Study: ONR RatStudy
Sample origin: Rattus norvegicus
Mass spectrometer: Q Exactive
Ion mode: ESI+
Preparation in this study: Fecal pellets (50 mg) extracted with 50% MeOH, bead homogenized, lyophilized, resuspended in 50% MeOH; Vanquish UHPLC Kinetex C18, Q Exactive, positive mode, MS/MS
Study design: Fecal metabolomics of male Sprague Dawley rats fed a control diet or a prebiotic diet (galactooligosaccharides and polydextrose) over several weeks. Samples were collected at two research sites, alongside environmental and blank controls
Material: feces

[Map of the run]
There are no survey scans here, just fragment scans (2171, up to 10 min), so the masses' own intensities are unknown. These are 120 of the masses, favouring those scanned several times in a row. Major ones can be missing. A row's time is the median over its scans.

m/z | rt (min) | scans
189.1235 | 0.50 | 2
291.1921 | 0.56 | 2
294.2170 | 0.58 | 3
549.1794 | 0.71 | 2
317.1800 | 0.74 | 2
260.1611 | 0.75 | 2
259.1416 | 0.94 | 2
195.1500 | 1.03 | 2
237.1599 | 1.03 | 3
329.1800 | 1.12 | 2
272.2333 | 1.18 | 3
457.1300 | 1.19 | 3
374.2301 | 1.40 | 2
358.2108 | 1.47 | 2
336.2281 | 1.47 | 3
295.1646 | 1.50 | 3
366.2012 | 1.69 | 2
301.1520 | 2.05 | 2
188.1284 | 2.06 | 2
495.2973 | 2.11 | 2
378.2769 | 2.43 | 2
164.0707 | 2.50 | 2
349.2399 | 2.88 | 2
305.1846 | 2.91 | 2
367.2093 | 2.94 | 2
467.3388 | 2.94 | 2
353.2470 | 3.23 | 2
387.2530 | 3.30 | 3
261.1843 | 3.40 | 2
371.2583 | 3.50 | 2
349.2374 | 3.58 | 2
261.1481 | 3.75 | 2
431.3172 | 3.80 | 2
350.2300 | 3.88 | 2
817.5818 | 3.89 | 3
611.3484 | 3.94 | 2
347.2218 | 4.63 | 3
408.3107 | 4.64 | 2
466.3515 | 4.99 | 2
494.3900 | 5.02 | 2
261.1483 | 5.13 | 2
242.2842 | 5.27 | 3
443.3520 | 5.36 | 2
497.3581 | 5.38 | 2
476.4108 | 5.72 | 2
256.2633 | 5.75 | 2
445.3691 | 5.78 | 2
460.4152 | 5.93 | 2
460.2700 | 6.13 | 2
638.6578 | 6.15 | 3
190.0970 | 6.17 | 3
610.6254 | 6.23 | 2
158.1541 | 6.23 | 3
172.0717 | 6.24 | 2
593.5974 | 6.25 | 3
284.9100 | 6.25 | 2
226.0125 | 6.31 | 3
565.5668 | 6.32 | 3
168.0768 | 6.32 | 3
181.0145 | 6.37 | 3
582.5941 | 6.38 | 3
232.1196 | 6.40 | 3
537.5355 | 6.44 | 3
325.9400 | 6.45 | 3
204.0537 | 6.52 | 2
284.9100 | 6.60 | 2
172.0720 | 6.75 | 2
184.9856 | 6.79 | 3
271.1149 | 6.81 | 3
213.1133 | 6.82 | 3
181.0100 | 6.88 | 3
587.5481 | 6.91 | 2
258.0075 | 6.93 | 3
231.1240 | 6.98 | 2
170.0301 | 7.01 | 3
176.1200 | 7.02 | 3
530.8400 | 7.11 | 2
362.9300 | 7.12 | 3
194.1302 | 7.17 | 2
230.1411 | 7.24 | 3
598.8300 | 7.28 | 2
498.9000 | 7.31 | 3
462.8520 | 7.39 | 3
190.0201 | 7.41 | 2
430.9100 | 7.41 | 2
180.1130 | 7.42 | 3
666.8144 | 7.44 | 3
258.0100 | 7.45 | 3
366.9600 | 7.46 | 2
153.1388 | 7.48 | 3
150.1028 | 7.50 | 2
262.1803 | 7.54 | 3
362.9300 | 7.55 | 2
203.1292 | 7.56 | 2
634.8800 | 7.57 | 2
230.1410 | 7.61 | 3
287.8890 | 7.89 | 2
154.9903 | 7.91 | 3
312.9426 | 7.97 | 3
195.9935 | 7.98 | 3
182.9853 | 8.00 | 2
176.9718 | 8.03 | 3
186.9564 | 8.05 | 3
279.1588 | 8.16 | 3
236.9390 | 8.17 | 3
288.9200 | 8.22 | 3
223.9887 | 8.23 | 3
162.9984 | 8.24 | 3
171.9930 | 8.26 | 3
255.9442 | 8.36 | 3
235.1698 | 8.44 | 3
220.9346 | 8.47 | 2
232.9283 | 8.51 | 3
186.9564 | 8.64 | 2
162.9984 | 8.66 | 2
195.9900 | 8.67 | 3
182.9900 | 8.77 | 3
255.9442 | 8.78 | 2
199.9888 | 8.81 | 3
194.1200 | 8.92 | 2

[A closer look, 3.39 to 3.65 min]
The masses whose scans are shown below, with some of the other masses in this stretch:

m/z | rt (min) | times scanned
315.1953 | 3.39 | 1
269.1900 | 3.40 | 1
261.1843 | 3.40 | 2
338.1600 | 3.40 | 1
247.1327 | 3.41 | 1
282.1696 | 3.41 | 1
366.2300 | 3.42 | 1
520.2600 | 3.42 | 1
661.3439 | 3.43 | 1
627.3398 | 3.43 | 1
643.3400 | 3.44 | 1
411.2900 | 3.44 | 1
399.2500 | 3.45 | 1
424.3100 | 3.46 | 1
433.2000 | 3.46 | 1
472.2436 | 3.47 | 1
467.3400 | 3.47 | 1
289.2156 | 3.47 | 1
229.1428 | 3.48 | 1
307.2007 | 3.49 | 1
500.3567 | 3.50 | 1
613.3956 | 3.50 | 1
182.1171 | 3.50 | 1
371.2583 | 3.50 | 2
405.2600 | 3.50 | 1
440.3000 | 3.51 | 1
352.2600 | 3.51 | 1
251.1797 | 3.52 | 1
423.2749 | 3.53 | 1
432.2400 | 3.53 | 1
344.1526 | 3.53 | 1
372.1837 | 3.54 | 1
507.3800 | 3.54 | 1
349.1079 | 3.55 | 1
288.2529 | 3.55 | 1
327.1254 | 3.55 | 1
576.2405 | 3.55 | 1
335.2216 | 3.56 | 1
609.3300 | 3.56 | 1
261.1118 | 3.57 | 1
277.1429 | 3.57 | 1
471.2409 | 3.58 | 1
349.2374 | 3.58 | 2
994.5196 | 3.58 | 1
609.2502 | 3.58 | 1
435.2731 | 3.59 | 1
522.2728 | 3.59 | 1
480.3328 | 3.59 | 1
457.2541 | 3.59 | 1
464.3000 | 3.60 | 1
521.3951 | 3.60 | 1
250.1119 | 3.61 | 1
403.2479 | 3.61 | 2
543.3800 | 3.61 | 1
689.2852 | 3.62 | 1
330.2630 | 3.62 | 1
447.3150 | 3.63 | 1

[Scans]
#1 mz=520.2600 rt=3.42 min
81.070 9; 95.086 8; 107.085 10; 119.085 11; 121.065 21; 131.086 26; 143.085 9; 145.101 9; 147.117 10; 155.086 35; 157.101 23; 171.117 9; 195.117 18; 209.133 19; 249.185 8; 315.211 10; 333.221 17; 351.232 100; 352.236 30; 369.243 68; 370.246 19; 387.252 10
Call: By mass alone: 171.117 C13H15+, 157.101 C12H13+, 155.086 C12H11+, 147.117 C11H15+, 145.101 C11H13+, 143.085 C11H11+, 131.086 C10H11+, 119.085 C9H11+, 107.085 C8H11+, 95.086 C7H11+, 81.070 C6H9+. Formula: undetermined. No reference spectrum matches.

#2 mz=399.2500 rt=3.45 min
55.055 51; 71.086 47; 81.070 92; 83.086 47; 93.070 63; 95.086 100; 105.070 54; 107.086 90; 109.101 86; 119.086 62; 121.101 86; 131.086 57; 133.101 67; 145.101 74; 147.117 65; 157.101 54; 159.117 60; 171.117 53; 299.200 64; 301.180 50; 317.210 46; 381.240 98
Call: Losses from the precursor: H2O to 381.240. By mass alone: 171.117 C13H15+, 159.117 C12H15+, 157.101 C12H13+, 147.117 C11H15+, 145.101 C11H13+, 133.101 C10H13+, 131.086 C10H11+, 121.101 C9H13+, 119.086 C9H11+, 109.101 C8H13+, 107.086 C8H11+, 105.070 C8H9+, 95.086 C7H11+, 93.070 C7H9+, 83.086 C6H11+, 81.070 C6H9+, 71.086 C5H11+, 55.055 C4H7+. Tentative formulas, best first: C20H35N2O6+, score 0.27. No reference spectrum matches.

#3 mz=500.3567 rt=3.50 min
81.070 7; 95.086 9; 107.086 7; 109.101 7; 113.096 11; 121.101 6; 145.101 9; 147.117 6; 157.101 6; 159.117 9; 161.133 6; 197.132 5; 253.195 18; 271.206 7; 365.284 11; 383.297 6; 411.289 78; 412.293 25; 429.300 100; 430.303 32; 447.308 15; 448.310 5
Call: [M+NH4]+ of C27H46O7; a weak lead is CC(CCC(=O)C(O)C(O)CO)C1CCC2C3C(O)CC4CC(O)CCC4(C)C3CC(O)C12C or something close to it. Estimated probability 0.50.
Peak assignments: 447.308 = C27H43O5+ (loss of 2 H2O + NH3) | 429.300 = C27H41O4+ | 411.289 = C27H39O3+ | 383.297 = C26H39O2+ | 365.284 = C26H37O+ | 271.206 = C19H27O+ | 253.195 = C19H25+ | 197.132 = C15H17+ | 161.133 = C12H17+ | 159.117 = C12H15+ | 157.101 = C12H13+ | 147.117 = C11H15+ | 145.101 = C11H13+ | 121.101 = C9H13+ | 113.096 = C7H13O+ | 109.101 = C8H13+ | 107.086 = C8H11+ | 95.086 = C7H11+ | 81.070 = C6H9+

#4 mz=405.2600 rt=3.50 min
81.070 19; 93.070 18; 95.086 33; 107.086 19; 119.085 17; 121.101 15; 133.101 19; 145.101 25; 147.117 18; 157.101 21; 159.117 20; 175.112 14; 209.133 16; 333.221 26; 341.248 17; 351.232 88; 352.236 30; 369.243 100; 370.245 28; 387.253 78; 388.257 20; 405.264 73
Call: By mass alone: 159.117 C12H15+, 157.101 C12H13+, 147.117 C11H15+, 145.101 C11H13+, 133.101 C10H13+, 121.101 C9H13+, 119.085 C9H11+, 107.086 C8H11+, 95.086 C7H11+, 93.070 C7H9+, 81.070 C6H9+. Formula: undetermined. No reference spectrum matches.

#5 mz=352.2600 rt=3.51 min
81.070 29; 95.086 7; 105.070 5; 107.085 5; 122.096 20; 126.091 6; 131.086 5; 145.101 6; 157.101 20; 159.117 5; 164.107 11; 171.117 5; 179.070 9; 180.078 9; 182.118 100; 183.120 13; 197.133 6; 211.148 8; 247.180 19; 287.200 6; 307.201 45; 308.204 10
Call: Tentative composition C19H34N3O3+. Estimated probability 0.82.
Peak assignments: 307.201 = C17H27N2O3+ (loss of C2H7N) | 247.180 = C15H23N2O+ | 211.148 = C16H19+ | 182.118 = C10H16NO2+ | 179.070 = C10H11O3+ | 171.117 = C13H15+ | 164.107 = C10H14NO+ | 159.117 = C12H15+ | 157.101 = C12H13+ | 145.101 = C11H13+ | 131.086 = C10H11+ | 126.091 = C7H12NO+ | 122.096 = C8H12N+ | 107.085 = C8H11+ | 105.070 = C8H9+ | 95.086 = C7H11+ | 81.070 = C6H9+

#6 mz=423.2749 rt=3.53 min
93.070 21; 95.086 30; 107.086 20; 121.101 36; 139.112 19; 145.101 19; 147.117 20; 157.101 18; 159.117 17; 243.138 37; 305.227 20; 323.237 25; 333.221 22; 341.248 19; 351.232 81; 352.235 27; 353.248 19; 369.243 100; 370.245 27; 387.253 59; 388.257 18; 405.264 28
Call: C24H39O6+; most likely C24H38O6 as [M+H]+. No structure assigned. Estimated probability 0.85. Likely class: Steroids and steroid derivatives.
Candidates for C24H38O6 [M+H]+, with the chance of each: CC(CCC(=O)O)C1CCC2C3C(O)CC4CC(O)CCC4(C)C3C(=O)C(O)C12C 0.16 | CC(CCC(=O)O)C1CCC2C3C(=O)C(O)C4CC(O)CCC4(C)C3CC(O)C12C 0.13 | other 0.71
Peak assignments: 405.264 = C24H37O5+ (loss of H2O) | 387.253 = C24H35O4+ (loss of 2 H2O) | 369.243 = C24H33O3+ (loss of 3 H2O) | 351.232 = C24H31O2+ | 341.248 = C23H33O2+ | 333.221 = C24H29O+ | 323.237 = C23H31O+ | 305.227 = C23H29+ | 159.117 = C12H15+ | 157.101 = C12H13+ | 147.117 = C11H15+ | 145.101 = C11H13+ | 139.112 = C9H15O+ | 121.101 = C9H13+ | 107.086 = C8H11+ | 95.086 = C7H11+ | 93.070 = C7H9+

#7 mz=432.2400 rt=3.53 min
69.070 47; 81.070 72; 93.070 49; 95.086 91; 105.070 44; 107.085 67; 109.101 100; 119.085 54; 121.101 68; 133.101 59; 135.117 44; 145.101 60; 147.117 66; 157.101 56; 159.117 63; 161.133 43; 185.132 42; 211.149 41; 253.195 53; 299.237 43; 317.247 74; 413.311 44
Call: Tentative composition C21H38NO6S+. Estimated probability 0.50.
Peak assignments: 253.195 = C19H25+ | 211.149 = C16H19+ | 185.132 = C14H17+ | 161.133 = C12H17+ | 159.117 = C12H15+ | 157.101 = C12H13+ | 147.117 = C11H15+ | 145.101 = C11H13+ | 135.117 = C10H15+ | 133.101 = C10H13+ | 121.101 = C9H13+ | 119.085 = C9H11+ | 109.101 = C8H13+ | 107.085 = C8H11+ | 105.070 = C8H9+ | 95.086 = C7H11+ | 93.070 = C7H9+ | 81.070 = C6H9+ | 69.070 = C5H9+

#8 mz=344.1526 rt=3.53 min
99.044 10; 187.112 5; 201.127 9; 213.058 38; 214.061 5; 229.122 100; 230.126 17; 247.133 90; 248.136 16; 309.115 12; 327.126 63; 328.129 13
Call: C16H26NO5S+; most likely C16H22O5S as [M+NH4]+. No structure assigned. Estimated probability 0.91.
Peak assignments: 327.126 = C16H23O5S+ (loss of NH3) | 309.115 = C16H21O4S+ (loss of H2O + NH3) | 247.133 = C15H19O3+ | 229.122 = C15H17O2+ | 213.058 = C10H13O3S+ | 201.127 = C14H17O+ | 187.112 = C13H15O+ | 99.044 = C5H7O2+

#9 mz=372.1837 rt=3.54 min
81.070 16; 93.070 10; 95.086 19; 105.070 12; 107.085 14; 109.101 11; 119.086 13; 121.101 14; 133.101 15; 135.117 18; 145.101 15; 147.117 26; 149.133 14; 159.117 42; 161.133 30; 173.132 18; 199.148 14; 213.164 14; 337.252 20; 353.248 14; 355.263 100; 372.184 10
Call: By mass alone: 173.132 C13H17+, 161.133 C12H17+, 159.117 C12H15+, 149.133 C11H17+, 147.117 C11H15+, 145.101 C11H13+, 135.117 C10H15+, 133.101 C10H13+, 121.101 C9H13+, 119.086 C9H11+, 109.101 C8H13+, 107.085 C8H11+, 105.070 C8H9+, 95.086 C7H11+, 93.070 C7H9+, 81.070 C6H9+. Formula: undetermined. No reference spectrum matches.

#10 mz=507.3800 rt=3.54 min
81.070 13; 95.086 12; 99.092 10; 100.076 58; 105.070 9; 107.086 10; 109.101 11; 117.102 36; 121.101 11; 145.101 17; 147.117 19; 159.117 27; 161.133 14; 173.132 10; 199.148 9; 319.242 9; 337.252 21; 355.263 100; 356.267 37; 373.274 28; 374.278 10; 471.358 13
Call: Tentative composition C29H51N2O5+. Estimated probability 0.79.
Candidates for C29H50N2O5 [M+H]+, with the chance of each: CCCCC(=O)NNC(=O)CCC(C)C1CCC2C3C(O)CC4CC(O)CCC4(C)C3CC(O)C12C 0.14 | other 0.86
Peak assignments: 471.358 = C29H47N2O3+ (loss of 2 H2O) | 373.274 = C24H37O3+ | 199.148 = C15H19+ | 173.132 = C13H17+ | 161.133 = C12H17+ | 159.117 = C12H15+ | 147.117 = C11H15+ | 145.101 = C11H13+ | 121.101 = C9H13+ | 117.102 = C5H13N2O+ | 109.101 = C8H13+ | 107.086 = C8H11+ | 105.070 = C8H9+ | 100.076 = C5H10NO+ | 99.092 = C5H11N2+ | 95.086 = C7H11+ | 81.070 = C6H9+

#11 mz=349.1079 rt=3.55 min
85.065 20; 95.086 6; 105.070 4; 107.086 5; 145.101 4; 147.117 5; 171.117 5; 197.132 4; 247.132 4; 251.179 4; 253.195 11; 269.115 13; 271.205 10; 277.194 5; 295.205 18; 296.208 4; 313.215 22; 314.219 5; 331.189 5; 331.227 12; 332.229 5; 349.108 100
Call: Appears at about the same time as scan 8, and together they fit one molecule, C16H22O5S, as [M+NH4]+ there and [M+Na]+ here. That would make the ion C16H22NaO5S+.

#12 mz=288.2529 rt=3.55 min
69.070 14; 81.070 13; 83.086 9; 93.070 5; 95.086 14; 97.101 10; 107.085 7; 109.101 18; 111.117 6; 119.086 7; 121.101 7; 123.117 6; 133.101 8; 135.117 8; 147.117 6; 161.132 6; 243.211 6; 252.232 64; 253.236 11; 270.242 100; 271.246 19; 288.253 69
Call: A weak lead: SPB 16:1;O3, C16H33NO3, [M+H]+. Estimated probability 0.51.
Peak assignments: 288.253 = C16H34NO3+ precursor | 270.242 = C16H32NO2+ (loss of H2O) | 252.232 = C16H30NO+ (loss of 2 H2O) | 147.117 = C11H15+ | 135.117 = C10H15+ | 133.101 = C10H13+ | 123.117 = C9H15+ | 121.101 = C9H13+ | 119.086 = C9H11+ | 111.117 = C8H15+ | 109.101 = C8H13+ | 107.085 = C8H11+ | 97.101 = C7H13+ | 95.086 = C7H11+ | 93.070 = C7H9+ | 83.086 = C6H11+ | 81.070 = C6H9+ | 69.070 = C5H9+

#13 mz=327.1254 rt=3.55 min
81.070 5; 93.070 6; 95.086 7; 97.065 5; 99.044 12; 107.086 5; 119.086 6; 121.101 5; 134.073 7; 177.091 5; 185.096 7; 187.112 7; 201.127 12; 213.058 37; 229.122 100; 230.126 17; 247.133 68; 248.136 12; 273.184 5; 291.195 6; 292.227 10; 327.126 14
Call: Comes out with scan 8, and the two masses fit one molecule, C16H22O5S, as [M+NH4]+ there and [M+H]+ here. That would make the ion C16H23O5S+.
Peak assignments: 327.126 = C16H23O5S+ precursor | 247.133 = C15H19O3+ (loss of CH4O2S) | 229.122 = C15H17O2+ | 213.058 = C10H13O3S+ | 201.127 = C14H17O+ | 187.112 = C13H15O+ | 185.096 = C13H13O+ | 177.091 = C11H13O2+ | 121.101 = C9H13+ | 119.086 = C9H11+ | 107.086 = C8H11+ | 99.044 = C5H7O2+ | 97.065 = C6H9O+ | 95.086 = C7H11+ | 93.070 = C7H9+ | 81.070 = C6H9+

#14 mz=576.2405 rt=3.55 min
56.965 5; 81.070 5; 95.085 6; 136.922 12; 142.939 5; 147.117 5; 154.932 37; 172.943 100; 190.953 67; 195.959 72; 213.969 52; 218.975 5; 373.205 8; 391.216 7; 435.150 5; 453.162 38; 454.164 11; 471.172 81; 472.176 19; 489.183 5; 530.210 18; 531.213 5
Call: By mass alone: 147.117 C11H15+, 95.085 C7H11+. Formula: undetermined. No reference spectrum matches.

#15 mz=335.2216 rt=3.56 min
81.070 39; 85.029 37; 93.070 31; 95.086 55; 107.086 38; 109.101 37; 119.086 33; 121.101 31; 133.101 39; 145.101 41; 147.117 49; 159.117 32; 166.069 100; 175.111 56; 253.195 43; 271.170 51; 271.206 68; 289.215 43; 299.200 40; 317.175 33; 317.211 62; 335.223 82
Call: Ion formula C20H31O4+; adduct and structure open. Estimated probability 0.99.
Candidates for C20H30O4 [M+H]+, with the chance of each: CC1(C(=O)O)CCCC2(C)C3=CCC4CC3(CCC12)CC4(O)CO 0.06 | CC1(C(=O)O)CCCC2(C)C3CCC4CC3(CCC12)CC4C(=O)O 0.04 | other 0.90
Peak assignments: 335.223 = C20H31O4+ precursor | 317.211 = C20H29O3+ (loss of H2O) | 299.200 = C20H27O2+ (loss of 2 H2O) | 289.215 = C19H29O2+ (loss of CH2O2) | 271.206 = C19H27O+ (loss of CH2O2 + H2O) | 271.170 = C18H23O2+ | 253.195 = C19H25+ | 175.111 = C12H15O+ | 159.117 = C12H15+ | 147.117 = C11H15+ | 145.101 = C11H13+ | 133.101 = C10H13+ | 121.101 = C9H13+ | 119.086 = C9H11+ | 109.101 = C8H13+ | 107.086 = C8H11+ | 95.086 = C7H11+ | 93.070 = C7H9+ | 85.029 = C4H5O2+ | 81.070 = C6H9+

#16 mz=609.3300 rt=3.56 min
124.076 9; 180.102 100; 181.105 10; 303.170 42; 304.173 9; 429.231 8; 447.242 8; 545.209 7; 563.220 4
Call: C33H45N4O7+; most likely C33H44N4O7 as [M+H]+. No structure assigned. Estimated probability 0.86. Likely class: Tetrapyrroles and derivatives.
Peak assignments: 303.170 = C17H23N2O3+ | 180.102 = C10H14NO2+ | 124.076 = C7H10NO+

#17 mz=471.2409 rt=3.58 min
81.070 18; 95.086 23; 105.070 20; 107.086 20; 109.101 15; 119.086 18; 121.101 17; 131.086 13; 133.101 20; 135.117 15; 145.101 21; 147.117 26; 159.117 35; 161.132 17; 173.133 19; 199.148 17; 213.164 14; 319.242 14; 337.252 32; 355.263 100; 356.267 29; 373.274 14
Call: Tentative composition C24H39O7S+. Estimated probability 0.74. Likely class: Steroids and steroid derivatives.
Peak assignments: 373.274 = C24H37O3+ (loss of H2O4S) | 213.164 = C16H21+ | 199.148 = C15H19+ | 173.133 = C13H17+ | 161.132 = C12H17+ | 159.117 = C12H15+ | 147.117 = C11H15+ | 145.101 = C11H13+ | 135.117 = C10H15+ | 133.101 = C10H13+ | 131.086 = C10H11+ | 121.101 = C9H13+ | 119.086 = C9H11+ | 109.101 = C8H13+ | 107.086 = C8H11+ | 105.070 = C8H9+ | 95.086 = C7H11+ | 81.070 = C6H9+

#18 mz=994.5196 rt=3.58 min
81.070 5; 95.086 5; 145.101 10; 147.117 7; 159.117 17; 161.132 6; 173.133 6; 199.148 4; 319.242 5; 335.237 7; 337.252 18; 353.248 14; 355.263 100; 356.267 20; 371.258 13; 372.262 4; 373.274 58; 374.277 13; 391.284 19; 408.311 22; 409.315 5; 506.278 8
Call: Tentative composition C48H84NO16S2+. This ion alone may not settle the call. Estimated probability 0.87.
Peak assignments: 408.311 = C24H42NO4+ | 391.284 = C24H39O4+ | 373.274 = C24H37O3+ | 371.258 = C24H35O3+ | 355.263 = C24H35O2+ | 353.248 = C24H33O2+ | 337.252 = C24H33O+ | 335.237 = C24H31O+ | 319.242 = C24H31+ | 199.148 = C15H19+ | 173.133 = C13H17+ | 161.132 = C12H17+ | 159.117 = C12H15+ | 147.117 = C11H15+ | 145.101 = C11H13+ | 95.086 = C7H11+ | 81.070 = C6H9+

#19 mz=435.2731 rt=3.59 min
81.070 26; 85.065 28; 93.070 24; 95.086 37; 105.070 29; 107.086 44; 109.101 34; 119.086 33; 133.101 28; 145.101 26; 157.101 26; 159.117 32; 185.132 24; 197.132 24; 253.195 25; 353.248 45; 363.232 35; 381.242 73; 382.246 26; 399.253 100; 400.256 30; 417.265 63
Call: C25H39O6+; most likely C25H38O6 as [M+H]+. No structure assigned. Estimated probability 0.71.
Peak assignments: 417.265 = C25H37O5+ (loss of H2O) | 399.253 = C25H35O4+ (loss of 2 H2O) | 381.242 = C25H33O3+ (loss of 3 H2O) | 363.232 = C25H31O2+ | 353.248 = C24H33O2+ | 253.195 = C19H25+ | 197.132 = C15H17+ | 185.132 = C14H17+ | 159.117 = C12H15+ | 157.101 = C12H13+ | 145.101 = C11H13+ | 133.101 = C10H13+ | 119.086 = C9H11+ | 109.101 = C8H13+ | 107.086 = C8H11+ | 105.070 = C8H9+ | 95.086 = C7H11+ | 93.070 = C7H9+ | 85.065 = C5H9O+ | 81.070 = C6H9+

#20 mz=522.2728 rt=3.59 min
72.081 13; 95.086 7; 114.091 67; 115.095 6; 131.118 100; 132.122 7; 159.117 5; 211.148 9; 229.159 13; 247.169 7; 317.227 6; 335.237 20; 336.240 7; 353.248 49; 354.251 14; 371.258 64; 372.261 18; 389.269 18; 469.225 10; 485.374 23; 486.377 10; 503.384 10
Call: Tentative composition C24H44NO9S+. A better scan would help confirm this.

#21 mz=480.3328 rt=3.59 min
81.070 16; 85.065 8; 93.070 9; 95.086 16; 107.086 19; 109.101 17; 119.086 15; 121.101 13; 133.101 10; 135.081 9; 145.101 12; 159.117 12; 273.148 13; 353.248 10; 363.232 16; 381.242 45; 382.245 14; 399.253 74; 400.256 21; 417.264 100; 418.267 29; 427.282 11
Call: C27H46NO6+; most likely C27H42O6 as [M+NH4]+. No structure assigned. Estimated probability 0.82.
Peak assignments: 417.264 = C25H37O5+ | 399.253 = C25H35O4+ | 381.242 = C25H33O3+ | 363.232 = C25H31O2+ | 353.248 = C24H33O2+ | 159.117 = C12H15+ | 145.101 = C11H13+ | 135.081 = C9H11O+ | 133.101 = C10H13+ | 121.101 = C9H13+ | 119.086 = C9H11+ | 109.101 = C8H13+ | 107.086 = C8H11+ | 95.086 = C7H11+ | 93.070 = C7H9+ | 85.065 = C5H9O+ | 81.070 = C6H9+

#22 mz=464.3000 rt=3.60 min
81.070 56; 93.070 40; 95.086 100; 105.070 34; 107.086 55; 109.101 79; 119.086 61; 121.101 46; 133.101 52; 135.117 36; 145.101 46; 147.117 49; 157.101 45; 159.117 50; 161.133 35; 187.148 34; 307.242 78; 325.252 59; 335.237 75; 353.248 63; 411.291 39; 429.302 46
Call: C26H42NO6+; most likely C26H41NO6 as [M+H]+. No structure assigned. Estimated probability 0.94. Likely class: Steroids and steroid derivatives.
Candidates for C26H41NO6 [M+H]+, with the chance of each: CC(=CCC(=O)NCC(=O)O)C1CCC2C3C(O)C(O)C4CC(O)CCC4(C)C3CCC12C (in silico) 0.11 | other 0.89
Peak assignments: 353.248 = C24H33O2+ | 335.237 = C24H31O+ | 325.252 = C23H33O+ | 307.242 = C23H31+ | 187.148 = C14H19+ | 161.133 = C12H17+ | 159.117 = C12H15+ | 157.101 = C12H13+ | 147.117 = C11H15+ | 145.101 = C11H13+ | 135.117 = C10H15+ | 133.101 = C10H13+ | 121.101 = C9H13+ | 119.086 = C9H11+ | 109.101 = C8H13+ | 107.086 = C8H11+ | 105.070 = C8H9+ | 95.086 = C7H11+ | 93.070 = C7H9+ | 81.070 = C6H9+

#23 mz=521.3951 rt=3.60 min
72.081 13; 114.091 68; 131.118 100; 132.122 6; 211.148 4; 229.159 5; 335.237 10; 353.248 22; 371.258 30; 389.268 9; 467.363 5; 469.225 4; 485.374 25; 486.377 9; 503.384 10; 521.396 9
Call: C30H53N2O5+; most likely C30H52N2O5 as [M+H]+. No structure assigned. Estimated probability 0.88. Likely class: Steroids and steroid derivatives.
Peak assignments: 521.396 = C30H53N2O5+ precursor | 503.384 = C30H51N2O4+ (loss of H2O) | 485.374 = C30H49N2O3+ (loss of 2 H2O) | 467.363 = C30H47N2O2+ (loss of 3 H2O) | 389.268 = C24H37O4+ | 229.159 = C16H21O+ | 211.148 = C16H19+ | 131.118 = C6H15N2O+ | 114.091 = C6H12NO+ | 72.081 = C4H10N+

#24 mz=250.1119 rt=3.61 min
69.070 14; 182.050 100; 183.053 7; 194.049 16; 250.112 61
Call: Tentatively N-(3-methylbut-2-enyl)-2-methylsulfanyl-7H-purin-6-amine, CSc1nc(NCC=C(C)C)c2[nH]cnc2n1 (C11H15N5S, [M+H]+). Estimated probability 0.62.
Candidates for C11H15N5S [M+H]+, with the chance of each: N-(3-methylbut-2-enyl)-2-methylsulfanyl-7H-purin-6-amine, CSc1nc(NCC=C(C)C)c2[nH]cnc2n1 0.62 | other 0.38
Peak assignments: 250.112 = C11H16N5S+ precursor | 194.049 = C7H8N5S+ (loss of C4H8) | 182.050 = C6H8N5S+ (loss of C5H8) | 69.070 = C5H9+

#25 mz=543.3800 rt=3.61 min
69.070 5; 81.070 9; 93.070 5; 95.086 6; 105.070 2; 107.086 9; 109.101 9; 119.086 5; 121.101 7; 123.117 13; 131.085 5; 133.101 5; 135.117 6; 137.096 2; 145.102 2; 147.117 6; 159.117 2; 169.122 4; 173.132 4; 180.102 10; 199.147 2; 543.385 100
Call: Appears at about the same time as scan 23, and together they fit one molecule, C30H52N2O5, as [M+H]+ there and [M+Na]+ here. Going by this scan only: By mass alone: 173.132 C13H17+, 159.117 C12H15+, 147.117 C11H15+, 145.102 C11H13+, 135.117 C10H15+, 133.101 C10H13+, 131.085 C10H11+, 123.117 C9H15+, 121.101 C9H13+, 119.086 C9H11+, 109.101 C8H13+, 107.086 C8H11+, 105.070 C8H9+, 95.086 C7H11+, 93.070 C7H9+, 81.070 C6H9+, 69.070 C5H9+. Tentative formulas, best first: C32H51N2O5+, score 0.27. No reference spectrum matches.

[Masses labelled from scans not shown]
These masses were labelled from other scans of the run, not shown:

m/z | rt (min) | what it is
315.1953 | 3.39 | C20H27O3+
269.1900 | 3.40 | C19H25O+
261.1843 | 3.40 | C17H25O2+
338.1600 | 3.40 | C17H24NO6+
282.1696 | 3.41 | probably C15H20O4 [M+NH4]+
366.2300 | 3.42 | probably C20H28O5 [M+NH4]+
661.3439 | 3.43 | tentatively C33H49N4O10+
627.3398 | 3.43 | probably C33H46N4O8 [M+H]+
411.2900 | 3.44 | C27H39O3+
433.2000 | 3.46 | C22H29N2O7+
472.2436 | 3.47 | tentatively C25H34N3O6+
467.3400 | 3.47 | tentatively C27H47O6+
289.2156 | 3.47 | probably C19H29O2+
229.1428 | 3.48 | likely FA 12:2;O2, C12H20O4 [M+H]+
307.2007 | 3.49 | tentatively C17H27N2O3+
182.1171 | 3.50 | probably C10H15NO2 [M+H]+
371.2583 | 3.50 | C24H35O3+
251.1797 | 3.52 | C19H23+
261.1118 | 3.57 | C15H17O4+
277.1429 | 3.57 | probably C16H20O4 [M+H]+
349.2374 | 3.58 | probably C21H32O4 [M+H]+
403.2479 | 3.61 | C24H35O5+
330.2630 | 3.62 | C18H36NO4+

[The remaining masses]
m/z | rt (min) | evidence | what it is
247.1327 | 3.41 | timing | probably [M+H-H2O]+ of the molecule that gives 282.1696 (C15H20O4)
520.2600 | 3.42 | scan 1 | unlabelled
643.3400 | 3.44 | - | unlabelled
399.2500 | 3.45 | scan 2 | unlabelled
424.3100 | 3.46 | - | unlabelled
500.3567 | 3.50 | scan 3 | tentatively CC(CCC(=O)C(O)C(O)CO)C1CCC2C3C(O)CC4CC(O)CCC4(C)C3CC(O)C12C or an isomer, C27H46O7 [M+NH4]+
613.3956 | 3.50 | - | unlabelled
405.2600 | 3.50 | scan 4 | unlabelled
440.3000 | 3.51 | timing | probably [M+NH4]+ of the molecule that gives 423.2749 (C24H38O6)
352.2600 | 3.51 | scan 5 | tentatively C19H34N3O3+
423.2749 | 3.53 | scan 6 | probably C24H38O6 [M+H]+
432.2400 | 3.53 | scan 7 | tentatively C21H38NO6S+
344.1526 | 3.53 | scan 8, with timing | probably [M+NH4]+ of the molecule that gives 327.1254 (C16H22O5S)
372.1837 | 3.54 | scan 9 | unlabelled
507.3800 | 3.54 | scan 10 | tentatively C29H51N2O5+
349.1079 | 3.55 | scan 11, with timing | probably [M+Na]+ of the molecule that gives 327.1254 (C16H22O5S)
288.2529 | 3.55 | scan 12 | tentatively SPB 16:1;O3, C16H33NO3 [M+H]+
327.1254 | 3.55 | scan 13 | probably C16H22O5S [M+H]+
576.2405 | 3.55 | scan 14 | unlabelled
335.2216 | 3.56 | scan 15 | C20H31O4+
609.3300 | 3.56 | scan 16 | probably C33H44N4O7 [M+H]+
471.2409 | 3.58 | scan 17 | tentatively C24H39O7S+
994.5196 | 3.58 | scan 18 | tentatively C48H84NO16S2+
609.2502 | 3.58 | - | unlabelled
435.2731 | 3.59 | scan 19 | probably C25H38O6 [M+H]+
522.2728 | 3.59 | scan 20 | tentatively C24H44NO9S+
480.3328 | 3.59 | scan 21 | probably C27H42O6 [M+NH4]+
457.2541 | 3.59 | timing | probably [M+Na]+ of the molecule that gives 435.2731 (C25H38O6)
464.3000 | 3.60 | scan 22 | probably C26H41NO6 [M+H]+
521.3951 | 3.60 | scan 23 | probably C30H52N2O5 [M+H]+
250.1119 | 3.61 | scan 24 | tentatively N-(3-methylbut-2-enyl)-2-methylsulfanyl-7H-purin-6-amine, C11H15N5S [M+H]+
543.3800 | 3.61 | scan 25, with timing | probably [M+Na]+ of the molecule that gives 521.3951 (C30H52N2O5)
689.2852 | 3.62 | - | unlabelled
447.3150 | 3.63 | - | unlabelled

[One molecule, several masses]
- At 3.41 min, 2 masses probably come from one molecule, C15H20O4: 282.1696 [M+NH4]+ and 247.1327 [M+H-H2O]+.
- At 3.53 min, 2 masses probably come from one molecule, C24H38O6: 423.2749 [M+H]+ and 440.3000 [M+NH4]+.
- At 3.55 min, 3 masses probably come from one molecule, C16H22O5S: 327.1254 [M+H]+, 349.1079 [M+Na]+ and 344.1526 [M+NH4]+.
- At 3.59 min, 2 masses probably come from one molecule, C25H38O6: 435.2731 [M+H]+ and 457.2541 [M+Na]+.
- At 3.60 min, 2 masses probably come from one molecule, C30H52N2O5: 521.3951 [M+H]+ and 543.3800 [M+Na]+.